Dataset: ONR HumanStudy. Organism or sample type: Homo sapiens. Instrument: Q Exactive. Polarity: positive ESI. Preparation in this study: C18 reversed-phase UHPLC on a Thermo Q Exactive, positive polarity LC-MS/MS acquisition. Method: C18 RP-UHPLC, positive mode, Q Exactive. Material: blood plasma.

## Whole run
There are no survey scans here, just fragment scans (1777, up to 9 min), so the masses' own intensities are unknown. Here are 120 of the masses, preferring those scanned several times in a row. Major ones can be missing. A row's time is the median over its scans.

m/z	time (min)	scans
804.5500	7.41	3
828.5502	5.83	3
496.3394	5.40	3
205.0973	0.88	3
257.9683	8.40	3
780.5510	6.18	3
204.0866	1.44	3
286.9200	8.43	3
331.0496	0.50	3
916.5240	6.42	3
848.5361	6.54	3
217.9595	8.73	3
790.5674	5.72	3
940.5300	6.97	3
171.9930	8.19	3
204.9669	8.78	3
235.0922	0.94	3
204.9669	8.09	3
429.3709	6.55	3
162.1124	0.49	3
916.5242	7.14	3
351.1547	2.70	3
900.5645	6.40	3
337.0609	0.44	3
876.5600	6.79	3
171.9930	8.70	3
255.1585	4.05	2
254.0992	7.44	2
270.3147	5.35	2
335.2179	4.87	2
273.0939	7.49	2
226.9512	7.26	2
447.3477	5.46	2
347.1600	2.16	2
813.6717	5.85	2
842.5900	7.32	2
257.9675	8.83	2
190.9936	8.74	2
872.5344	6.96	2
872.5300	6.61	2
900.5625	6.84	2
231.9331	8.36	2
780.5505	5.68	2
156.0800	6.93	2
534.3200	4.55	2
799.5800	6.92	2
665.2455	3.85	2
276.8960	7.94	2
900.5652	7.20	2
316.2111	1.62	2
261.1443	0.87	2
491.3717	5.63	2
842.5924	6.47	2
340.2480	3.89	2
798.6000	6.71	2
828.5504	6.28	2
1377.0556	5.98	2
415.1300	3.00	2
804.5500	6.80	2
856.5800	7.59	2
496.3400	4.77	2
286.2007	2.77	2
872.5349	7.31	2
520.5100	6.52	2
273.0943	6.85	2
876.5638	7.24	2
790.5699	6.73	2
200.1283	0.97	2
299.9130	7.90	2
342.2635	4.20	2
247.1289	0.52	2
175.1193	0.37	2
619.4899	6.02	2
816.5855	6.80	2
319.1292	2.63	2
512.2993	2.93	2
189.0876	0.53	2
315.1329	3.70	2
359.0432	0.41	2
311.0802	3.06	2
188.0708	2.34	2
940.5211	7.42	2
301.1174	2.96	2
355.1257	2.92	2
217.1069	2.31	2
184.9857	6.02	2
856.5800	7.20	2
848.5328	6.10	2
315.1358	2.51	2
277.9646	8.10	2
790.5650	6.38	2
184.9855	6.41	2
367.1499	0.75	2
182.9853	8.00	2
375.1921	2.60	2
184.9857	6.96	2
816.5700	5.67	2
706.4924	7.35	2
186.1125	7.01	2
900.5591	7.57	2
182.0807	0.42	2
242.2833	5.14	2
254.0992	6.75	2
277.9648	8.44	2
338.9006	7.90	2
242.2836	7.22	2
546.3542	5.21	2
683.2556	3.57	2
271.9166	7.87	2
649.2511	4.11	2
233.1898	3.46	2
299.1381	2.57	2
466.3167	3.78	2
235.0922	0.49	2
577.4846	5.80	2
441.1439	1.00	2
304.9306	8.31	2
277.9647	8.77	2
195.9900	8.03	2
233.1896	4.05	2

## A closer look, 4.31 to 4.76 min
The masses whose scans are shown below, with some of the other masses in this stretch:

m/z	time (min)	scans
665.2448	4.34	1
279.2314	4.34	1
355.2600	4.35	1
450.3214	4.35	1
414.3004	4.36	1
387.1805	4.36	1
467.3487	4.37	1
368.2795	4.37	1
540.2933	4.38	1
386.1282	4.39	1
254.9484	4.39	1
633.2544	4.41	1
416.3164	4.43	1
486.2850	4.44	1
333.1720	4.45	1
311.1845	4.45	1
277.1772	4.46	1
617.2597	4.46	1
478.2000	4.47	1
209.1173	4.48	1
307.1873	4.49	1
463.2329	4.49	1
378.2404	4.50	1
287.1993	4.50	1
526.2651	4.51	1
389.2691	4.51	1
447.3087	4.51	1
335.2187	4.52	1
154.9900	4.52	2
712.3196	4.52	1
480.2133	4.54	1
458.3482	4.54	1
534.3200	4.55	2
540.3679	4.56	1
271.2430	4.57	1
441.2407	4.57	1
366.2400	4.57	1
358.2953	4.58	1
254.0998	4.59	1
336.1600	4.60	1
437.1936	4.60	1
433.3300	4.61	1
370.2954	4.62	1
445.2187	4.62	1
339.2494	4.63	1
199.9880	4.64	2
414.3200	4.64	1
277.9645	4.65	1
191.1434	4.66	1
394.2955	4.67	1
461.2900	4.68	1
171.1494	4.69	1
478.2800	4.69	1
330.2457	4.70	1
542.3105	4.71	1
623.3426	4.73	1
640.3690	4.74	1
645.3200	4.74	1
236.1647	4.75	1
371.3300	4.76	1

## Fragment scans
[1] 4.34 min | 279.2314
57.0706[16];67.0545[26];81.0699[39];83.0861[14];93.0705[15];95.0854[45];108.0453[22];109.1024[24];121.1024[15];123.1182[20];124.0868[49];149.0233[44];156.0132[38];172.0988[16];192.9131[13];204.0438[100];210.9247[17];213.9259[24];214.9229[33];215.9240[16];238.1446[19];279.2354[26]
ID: Composition C18H31O2+; not identified further.

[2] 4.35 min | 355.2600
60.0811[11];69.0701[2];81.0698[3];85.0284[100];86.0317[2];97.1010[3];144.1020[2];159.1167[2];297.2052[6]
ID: Best ion formula, uncertain: C24H35O2+.
Fragment ions:
  85.0284: C4H5O2+

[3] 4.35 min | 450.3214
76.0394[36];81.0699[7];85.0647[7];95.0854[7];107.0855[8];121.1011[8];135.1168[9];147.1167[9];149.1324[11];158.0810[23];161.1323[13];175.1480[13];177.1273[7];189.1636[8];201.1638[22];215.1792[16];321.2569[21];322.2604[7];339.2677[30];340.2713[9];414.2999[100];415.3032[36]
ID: [M+H]+ of Glycoursodeoxycholic acid (C26H43NO5); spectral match. C1CC(C(C)CCC(=O)NCC(=O)O)C2(C)CCC3C(C(O)CC4CC(O)CCC43C)C12. Belongs to Steroids and steroid derivatives.
Fragment ions:
  76.0394: C2H6NO2+
  81.0699: C6H9+
  85.0647: C5H9O+
  95.0854: C7H11+
  107.0855: C8H11+
  121.1011: C9H13+
  135.1168: C10H15+
  147.1167: C11H15+
  149.1324: C11H17+
  158.0810: C7H12NO3+ from *C(C)CCC(=O)NCC(=O)O
  161.1323: C12H17+
  175.1480: C13H19+
  177.1273: C12H17O+
  189.1636: C14H21+
  201.1638: C15H21+
  215.1792: C16H23+
  321.2569: C24H33+
  339.2677: C24H35O+
  414.2999: C26H40NO3+ (loss of 2 H2O)

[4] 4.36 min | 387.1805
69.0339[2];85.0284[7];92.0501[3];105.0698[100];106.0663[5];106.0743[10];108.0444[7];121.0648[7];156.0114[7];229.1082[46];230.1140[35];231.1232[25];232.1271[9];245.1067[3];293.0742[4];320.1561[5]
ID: Small ions: 105.0698 C8H9+, 85.0284 C4H5O2+.

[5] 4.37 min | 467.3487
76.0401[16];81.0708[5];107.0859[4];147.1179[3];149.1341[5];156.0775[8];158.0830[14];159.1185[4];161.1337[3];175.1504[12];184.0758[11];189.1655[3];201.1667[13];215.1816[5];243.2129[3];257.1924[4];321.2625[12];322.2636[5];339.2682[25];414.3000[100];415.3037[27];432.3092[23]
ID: Appears at about the same time as scan 3, and the two masses fit one molecule, C26H43NO5, as [M+H]+ there and [M+NH4]+ here. [M+NH4]+ of C26H43NO5. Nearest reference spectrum Glycoursodeoxycholic acid, CC(CCC(=O)NCC(=O)O)C1CCC2C3C(O)CC4CC(O)CCC4(C)C3CCC12C; the fit is partial, so an isomer is as likely. Class: Lipids and lipid-like molecules / Steroids and steroid derivatives.
Fragment ions:
  76.0401: C2H6NO2+
  81.0708: C6H9+
  158.0830: C10H10N2+•
  321.2625: C17H37O5+
  339.2682: C24H35O+
  414.3000: C26H40NO3+ (loss of 2 H2O + NH3)
  432.3092: C26H42NO4+ (loss of H2O + NH3)

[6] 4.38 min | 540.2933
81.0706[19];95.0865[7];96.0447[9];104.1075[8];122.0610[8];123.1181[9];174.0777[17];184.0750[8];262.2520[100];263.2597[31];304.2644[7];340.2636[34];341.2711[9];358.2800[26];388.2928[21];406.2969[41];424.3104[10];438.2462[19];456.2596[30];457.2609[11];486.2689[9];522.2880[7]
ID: Small ions: 104.1075 C5H14NO+, 96.0447 C5H6NO+, 81.0706 C6H9+.

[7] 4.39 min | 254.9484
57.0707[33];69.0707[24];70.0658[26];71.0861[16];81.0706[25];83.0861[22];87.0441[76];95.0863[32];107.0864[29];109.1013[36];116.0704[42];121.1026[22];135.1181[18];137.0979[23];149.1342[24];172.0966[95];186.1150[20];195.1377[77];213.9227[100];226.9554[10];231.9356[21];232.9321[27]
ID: Reads as inorganic or metal-containing ion. A better scan would help confirm this.

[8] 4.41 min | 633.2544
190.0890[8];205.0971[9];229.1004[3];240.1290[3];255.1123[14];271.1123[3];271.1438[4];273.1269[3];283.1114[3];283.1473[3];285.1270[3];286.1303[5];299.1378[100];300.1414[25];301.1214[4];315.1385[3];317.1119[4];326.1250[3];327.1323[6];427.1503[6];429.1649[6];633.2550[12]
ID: Best ion formula, uncertain: C33H37N4O9+.
Fragment ions:
  205.0971: C11H13N2O2+
  255.1123: C15H15N2O2+
  299.1378: C17H19N2O3+
  301.1214: C21H17O2+
  327.1323: C18H19N2O4+
  427.1503: C22H23N2O7+
  429.1649: C22H25N2O7+
  633.2550: C33H37N4O9+ precursor

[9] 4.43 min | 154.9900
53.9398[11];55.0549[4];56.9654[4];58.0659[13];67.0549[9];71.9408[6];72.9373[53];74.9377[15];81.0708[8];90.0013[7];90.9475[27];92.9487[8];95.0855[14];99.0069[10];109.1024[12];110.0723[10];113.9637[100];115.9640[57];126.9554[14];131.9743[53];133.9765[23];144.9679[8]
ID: Reads as inorganic or metal-containing ion.

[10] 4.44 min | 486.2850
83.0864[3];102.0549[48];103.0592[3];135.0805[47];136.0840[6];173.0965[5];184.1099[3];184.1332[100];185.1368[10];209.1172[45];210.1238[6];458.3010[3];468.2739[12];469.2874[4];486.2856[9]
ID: Best ion formula, uncertain: C28H40NO6+.
Fragment ions:
  102.0549: C4H8NO2+
  135.0805: C9H11O+
  173.0965: C12H13O+
  184.1332: C10H18NO2+
  209.1172: C12H17O3+
  468.2739: C28H38NO5+ (loss of H2O)
  486.2856: C28H40NO6+ precursor

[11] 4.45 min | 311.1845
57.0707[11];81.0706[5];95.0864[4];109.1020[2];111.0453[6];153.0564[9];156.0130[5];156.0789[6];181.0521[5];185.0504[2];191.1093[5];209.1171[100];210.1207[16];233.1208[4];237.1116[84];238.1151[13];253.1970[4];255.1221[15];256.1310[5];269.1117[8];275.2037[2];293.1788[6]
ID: C17H27O5+; most likely C17H26O5 as [M+H]+. No structure assigned.
Fragment ions:
  57.0707: C4H9+
  81.0706: C6H9+
  95.0864: C7H11+
  209.1171: C12H17O3+
  237.1116: C13H17O4+ (loss of C4H10O)
  255.1221: C13H19O5+ (loss of C4H8)

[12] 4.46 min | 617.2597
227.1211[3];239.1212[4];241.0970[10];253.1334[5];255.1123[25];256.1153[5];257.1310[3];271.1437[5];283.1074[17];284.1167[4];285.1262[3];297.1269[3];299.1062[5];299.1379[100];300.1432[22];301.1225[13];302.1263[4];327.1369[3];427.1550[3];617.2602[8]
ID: Best ion formula, uncertain: C33H37N4O8+. Class: Tetrapyrroles and derivatives.
Fragment ions:
  241.0970: C14H13N2O2+
  253.1334: C16H17N2O+
  255.1123: C15H15N2O2+
  271.1437: C16H19N2O2+
  283.1074: C16H15N2O3+
  299.1062: C21H15O2+
  299.1379: C17H19N2O3+
  301.1225: C21H17O2+
  617.2602: C33H37N4O8+ precursor

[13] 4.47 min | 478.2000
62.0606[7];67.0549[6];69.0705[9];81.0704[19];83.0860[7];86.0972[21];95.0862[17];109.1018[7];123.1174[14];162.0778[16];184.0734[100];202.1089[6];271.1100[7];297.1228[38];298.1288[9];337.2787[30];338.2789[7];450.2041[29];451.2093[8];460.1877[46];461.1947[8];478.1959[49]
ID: Mass differences fit H2O to 460.1877, CO to 450.2041. Formula candidates: C23H32N3O6S+, score 0.68; C23H29FN3O7+, score 0.11. Top candidate: [M+H]+ of C23H31N3O6S. Under C23H32N3O6S+: peaks explained: 460.1877 C23H30N3O5S+, 450.2041 C22H32N3O5S+, 297.1228 C17H17N2O3+, 123.1174 C9H15+, 109.1018 C8H13+, 95.0862 C7H11+, 86.0972 C5H12N+, 83.0860 C6H11+, 81.0704 C6H9+, 69.0705 C5H9+, 67.0549 C5H7+, 62.0606 C2H8NO+.

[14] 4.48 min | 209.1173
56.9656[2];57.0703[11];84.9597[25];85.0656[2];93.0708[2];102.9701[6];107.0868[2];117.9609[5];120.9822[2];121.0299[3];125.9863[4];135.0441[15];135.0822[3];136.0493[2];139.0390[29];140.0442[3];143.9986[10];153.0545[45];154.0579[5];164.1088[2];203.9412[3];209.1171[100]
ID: Best ion formula, uncertain: C12H17O3+. Possibly formed in the source.
Fragment ions:
  57.0703: C4H9+
  85.0656: C5H9O+
  135.0441: C8H7O2+ (loss of C4H10O)
  139.0390: C7H7O3+ (loss of C5H10)
  153.0545: C8H9O3+ (loss of C4H8)
  209.1171: C12H17O3+ precursor

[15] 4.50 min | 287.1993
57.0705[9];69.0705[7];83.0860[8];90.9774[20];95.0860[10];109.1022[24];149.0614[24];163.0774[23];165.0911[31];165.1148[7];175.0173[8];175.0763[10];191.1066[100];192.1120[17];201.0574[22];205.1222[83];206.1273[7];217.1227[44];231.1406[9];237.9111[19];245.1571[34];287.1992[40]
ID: Composition C19H27O2+; not identified further.
Fragment ions:
  57.0705: C4H9+
  69.0705: C5H9+
  83.0860: C6H11+
  95.0860: C7H11+
  165.0911: C10H13O2+
  175.0763: C11H11O2+
  191.1066: C12H15O2+ (loss of C7H12)
  205.1222: C13H17O2+ (loss of C6H10)
  217.1227: C14H17O2+ (loss of C5H10)
  287.1992: C19H27O2+ precursor

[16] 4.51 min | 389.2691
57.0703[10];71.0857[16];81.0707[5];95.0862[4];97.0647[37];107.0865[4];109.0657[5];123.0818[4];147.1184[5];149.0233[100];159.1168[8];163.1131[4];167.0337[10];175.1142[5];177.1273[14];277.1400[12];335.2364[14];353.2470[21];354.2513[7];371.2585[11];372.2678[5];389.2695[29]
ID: Composition C24H37O4+; not identified further.
Fragment ions:
  57.0703: C4H9+
  71.0857: C5H11+
  81.0707: C6H9+
  95.0862: C7H11+
  97.0647: C6H9O+
  109.0657: C7H9O+
  149.0233: C8H5O3+
  159.1168: C12H15+
  167.0337: C8H7O4+
  177.1273: C12H17O+
  335.2364: C24H31O+ (loss of 3 H2O)
  353.2470: C24H33O2+ (loss of 2 H2O)
  371.2585: C24H35O3+ (loss of H2O)
  389.2695: C24H37O4+ precursor

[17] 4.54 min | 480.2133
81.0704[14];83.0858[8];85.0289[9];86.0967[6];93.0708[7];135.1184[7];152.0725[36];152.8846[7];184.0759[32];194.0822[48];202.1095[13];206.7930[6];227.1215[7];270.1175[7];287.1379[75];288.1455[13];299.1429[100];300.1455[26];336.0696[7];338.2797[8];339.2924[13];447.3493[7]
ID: Small ions: 93.0708 C7H9+, 86.0967 C5H12N+, 85.0289 C4H5O2+, 83.0858 C6H11+, 81.0704 C6H9+.

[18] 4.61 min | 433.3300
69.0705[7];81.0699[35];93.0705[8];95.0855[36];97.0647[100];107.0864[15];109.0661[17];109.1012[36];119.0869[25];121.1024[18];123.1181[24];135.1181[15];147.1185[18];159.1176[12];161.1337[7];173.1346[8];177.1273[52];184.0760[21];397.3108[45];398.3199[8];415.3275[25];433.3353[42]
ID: Composition C27H45O4+; not identified further. Class: Steroids and steroid derivatives.
Fragment ions:
  69.0705: C5H9+
  81.0699: C6H9+
  93.0705: C7H9+
  95.0855: C7H11+
  97.0647: C6H9O+
  107.0864: C8H11+
  109.1012: C8H13+
  159.1176: C12H15+
  177.1273: C12H17O+
  397.3108: C27H41O2+ (loss of 2 H2O)
  433.3353: C27H45O4+ precursor

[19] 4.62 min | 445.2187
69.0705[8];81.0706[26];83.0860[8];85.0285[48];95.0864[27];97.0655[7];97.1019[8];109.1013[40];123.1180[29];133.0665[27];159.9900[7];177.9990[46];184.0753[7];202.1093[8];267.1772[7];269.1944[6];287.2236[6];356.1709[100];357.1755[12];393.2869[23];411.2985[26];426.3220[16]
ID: Small ions: 109.1013 C8H13+, 97.1019 C7H13+, 97.0655 C6H9O+, 95.0864 C7H11+, 85.0285 C4H5O2+, 83.0860 C6H11+, 81.0706 C6H9+, 69.0705 C5H9+.

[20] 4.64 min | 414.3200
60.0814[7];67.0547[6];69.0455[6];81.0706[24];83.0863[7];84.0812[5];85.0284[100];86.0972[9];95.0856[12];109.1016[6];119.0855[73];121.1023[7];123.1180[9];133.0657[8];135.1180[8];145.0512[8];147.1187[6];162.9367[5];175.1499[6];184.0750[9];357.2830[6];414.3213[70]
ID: Level 3: CAR 16:1;O | C23H43NO5 | [M+H]+. The places of the oxygens and of any double bond are not determined.
Fragment ions:
  60.0814: C3H10N+
  67.0547: C5H7+
  81.0706: C6H9+
  83.0863: C6H11+
  84.0812: C5H10N+
  85.0284: C4H5O2+
  86.0972: C5H12N+
  95.0856: C7H11+
  109.1016: C8H13+
  119.0855: C9H11+
  133.0657: C9H9O+
  414.3213: C23H44NO5+ precursor

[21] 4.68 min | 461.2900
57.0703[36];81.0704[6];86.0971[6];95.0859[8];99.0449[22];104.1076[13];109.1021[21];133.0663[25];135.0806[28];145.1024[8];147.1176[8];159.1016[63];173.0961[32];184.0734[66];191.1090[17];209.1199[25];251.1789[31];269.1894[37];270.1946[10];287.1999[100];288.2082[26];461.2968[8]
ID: Small ions: 147.1176 C11H15+, 135.0806 C9H11O+, 104.1076 C5H14NO+, 99.0449 C5H7O2+, 95.0859 C7H11+, 86.0971 C5H12N+, 81.0704 C6H9+, 57.0703 C4H9+.

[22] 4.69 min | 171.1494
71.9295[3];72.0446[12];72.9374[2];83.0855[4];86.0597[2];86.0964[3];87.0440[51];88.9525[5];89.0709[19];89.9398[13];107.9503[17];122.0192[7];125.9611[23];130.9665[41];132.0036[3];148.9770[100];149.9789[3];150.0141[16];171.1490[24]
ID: Best ion formula, uncertain: C9H19N2O+. Much of the strong signal is not assigned to this ion.

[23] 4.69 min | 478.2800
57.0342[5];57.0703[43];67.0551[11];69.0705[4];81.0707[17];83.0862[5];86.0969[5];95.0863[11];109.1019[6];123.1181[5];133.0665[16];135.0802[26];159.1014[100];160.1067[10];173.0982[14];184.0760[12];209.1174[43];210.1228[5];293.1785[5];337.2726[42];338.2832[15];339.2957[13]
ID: Best ion formula, uncertain: C26H40NO7+.
Fragment ions:
  57.0342: C3H5O+
  57.0703: C4H9+
  67.0551: C5H7+
  69.0705: C5H9+
  81.0707: C6H9+
  83.0862: C6H11+
  95.0863: C7H11+
  109.1019: C8H13+
  135.0802: C9H11O+
  159.1014: C8H15O3+
  184.0760: C12H10NO+
  209.1174: C12H17O3+
  337.2726: C21H37O3+
  338.2832: C24H36N+

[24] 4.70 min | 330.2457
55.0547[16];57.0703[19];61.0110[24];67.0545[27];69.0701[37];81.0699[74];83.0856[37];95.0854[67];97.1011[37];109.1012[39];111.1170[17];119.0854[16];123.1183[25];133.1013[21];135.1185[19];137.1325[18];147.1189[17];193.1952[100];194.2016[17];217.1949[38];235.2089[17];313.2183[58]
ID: Mass differences fit NH3 to 313.2183. Formula candidates: C18H36NO2S+, score 0.56. Top candidate: [M+H]+ of C18H35NO2S. Under C18H36NO2S+: assigned ions: 313.2183 C18H33O2S+, 217.1949 C16H25+, 193.1952 C14H25+, 137.1325 C10H17+, 133.1013 C10H13+, 119.0854 C9H11+, 111.1170 C8H15+, 109.1012 C8H13+, 97.1011 C7H13+, 95.0854 C7H11+, 83.0856 C6H11+, 81.0699 C6H9+, 69.0701 C5H9+, 67.0545 C5H7+, 61.0110 C2H5S+, 57.0703 C4H9+, 55.0547 C4H7+.

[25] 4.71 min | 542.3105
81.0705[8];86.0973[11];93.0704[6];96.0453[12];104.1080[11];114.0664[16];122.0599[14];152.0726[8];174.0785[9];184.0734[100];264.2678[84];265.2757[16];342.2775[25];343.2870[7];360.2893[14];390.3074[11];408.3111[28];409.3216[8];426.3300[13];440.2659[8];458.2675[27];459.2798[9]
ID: Best ion formula, uncertain: C24H49NO10P+. A better scan would help confirm this.
Fragment ions:
  81.0705: C6H9+
  86.0973: C5H12N+
  93.0704: C7H9+
  96.0453: C5H6NO+
  122.0599: C7H8NO+
  184.0734: C5H15NO4P+
  264.2678: C18H34N+
  342.2775: C23H36NO+
  360.2893: C23H38NO2+
  440.2659: C23H38NO7+
  458.2675: C23H41NO6P+

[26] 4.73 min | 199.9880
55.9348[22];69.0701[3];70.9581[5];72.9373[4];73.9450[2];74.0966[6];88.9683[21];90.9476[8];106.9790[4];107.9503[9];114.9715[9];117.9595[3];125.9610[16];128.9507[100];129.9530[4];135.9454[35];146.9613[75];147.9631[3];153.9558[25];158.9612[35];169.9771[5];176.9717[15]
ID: Reads as inorganic or metal-containing ion.

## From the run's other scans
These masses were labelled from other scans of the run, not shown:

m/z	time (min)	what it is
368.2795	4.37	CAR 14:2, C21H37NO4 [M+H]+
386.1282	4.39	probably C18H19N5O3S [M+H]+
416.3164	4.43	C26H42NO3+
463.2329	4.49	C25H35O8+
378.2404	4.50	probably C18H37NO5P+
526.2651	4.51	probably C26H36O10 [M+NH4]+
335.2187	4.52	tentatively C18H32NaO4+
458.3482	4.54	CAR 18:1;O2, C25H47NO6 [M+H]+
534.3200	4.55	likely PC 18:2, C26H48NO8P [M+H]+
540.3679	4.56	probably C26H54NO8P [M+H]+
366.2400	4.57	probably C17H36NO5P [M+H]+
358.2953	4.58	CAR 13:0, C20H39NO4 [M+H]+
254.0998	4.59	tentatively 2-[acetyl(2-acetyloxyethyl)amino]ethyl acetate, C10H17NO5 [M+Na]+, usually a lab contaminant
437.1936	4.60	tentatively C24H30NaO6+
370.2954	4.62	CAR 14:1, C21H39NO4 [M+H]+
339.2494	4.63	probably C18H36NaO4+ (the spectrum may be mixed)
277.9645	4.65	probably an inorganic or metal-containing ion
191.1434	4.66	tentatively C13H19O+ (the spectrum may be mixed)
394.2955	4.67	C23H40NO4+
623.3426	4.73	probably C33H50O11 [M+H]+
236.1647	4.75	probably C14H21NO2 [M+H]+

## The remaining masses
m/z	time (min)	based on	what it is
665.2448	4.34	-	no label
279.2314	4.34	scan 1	probably C18H31O2+
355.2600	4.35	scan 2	tentatively C24H35O2+
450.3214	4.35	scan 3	putatively Glycoursodeoxycholic acid, C26H43NO5 [M+H]+
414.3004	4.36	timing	probably [M+H-2H2O]+ of the molecule that gives 450.3214 (putatively Glycoursodeoxycholic acid)
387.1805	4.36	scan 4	no label
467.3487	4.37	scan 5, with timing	probably [M+NH4]+ of the molecule that gives 450.3214 (putatively Glycoursodeoxycholic acid)
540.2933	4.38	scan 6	no label
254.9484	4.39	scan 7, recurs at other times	probably an inorganic or metal-containing ion (perhaps background, or a peak's tail)
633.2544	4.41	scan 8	tentatively C33H37N4O9+
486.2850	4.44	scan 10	tentatively C28H40NO6+
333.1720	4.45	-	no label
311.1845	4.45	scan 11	probably C17H26O5 [M+H]+
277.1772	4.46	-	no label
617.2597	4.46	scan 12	tentatively C33H37N4O8+
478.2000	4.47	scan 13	no label
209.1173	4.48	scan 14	tentatively C12H17O3+
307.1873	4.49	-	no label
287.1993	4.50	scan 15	C19H27O2+
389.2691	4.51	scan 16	C24H37O4+
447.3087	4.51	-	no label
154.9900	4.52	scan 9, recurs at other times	probably an inorganic or metal-containing ion (perhaps background, or a peak's tail)
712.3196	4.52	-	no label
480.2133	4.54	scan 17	no label
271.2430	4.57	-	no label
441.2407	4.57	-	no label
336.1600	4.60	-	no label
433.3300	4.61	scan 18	C27H45O4+
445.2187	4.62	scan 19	no label
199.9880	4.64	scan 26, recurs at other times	probably an inorganic or metal-containing ion (perhaps background, or a peak's tail)
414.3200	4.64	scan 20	CAR 16:1;O, C23H43NO5 [M+H]+
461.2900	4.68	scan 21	no label
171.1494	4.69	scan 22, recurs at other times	tentatively C9H19N2O+ (the spectrum may be mixed) (perhaps background, or a peak's tail)
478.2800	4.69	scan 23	tentatively C26H40NO7+
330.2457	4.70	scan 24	no label
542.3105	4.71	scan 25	tentatively C24H49NO10P+
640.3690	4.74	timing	probably [M+NH4]+ of the molecule that gives 623.3426 (C33H50O11)
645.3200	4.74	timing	probably [M+Na]+ of the molecule that gives 623.3426 (C33H50O11)
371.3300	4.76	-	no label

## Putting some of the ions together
- At 4.35 min, 3 masses probably come from one molecule, putatively Glycoursodeoxycholic acid (C26H43NO5): 450.3214 [M+H]+, 467.3487 [M+NH4]+ and 414.3004 [M+H-2H2O]+.
- At 4.73 min, 3 masses probably come from one molecule, C33H50O11: 623.3426 [M+H]+, 645.3200 [M+Na]+ and 640.3690 [M+NH4]+.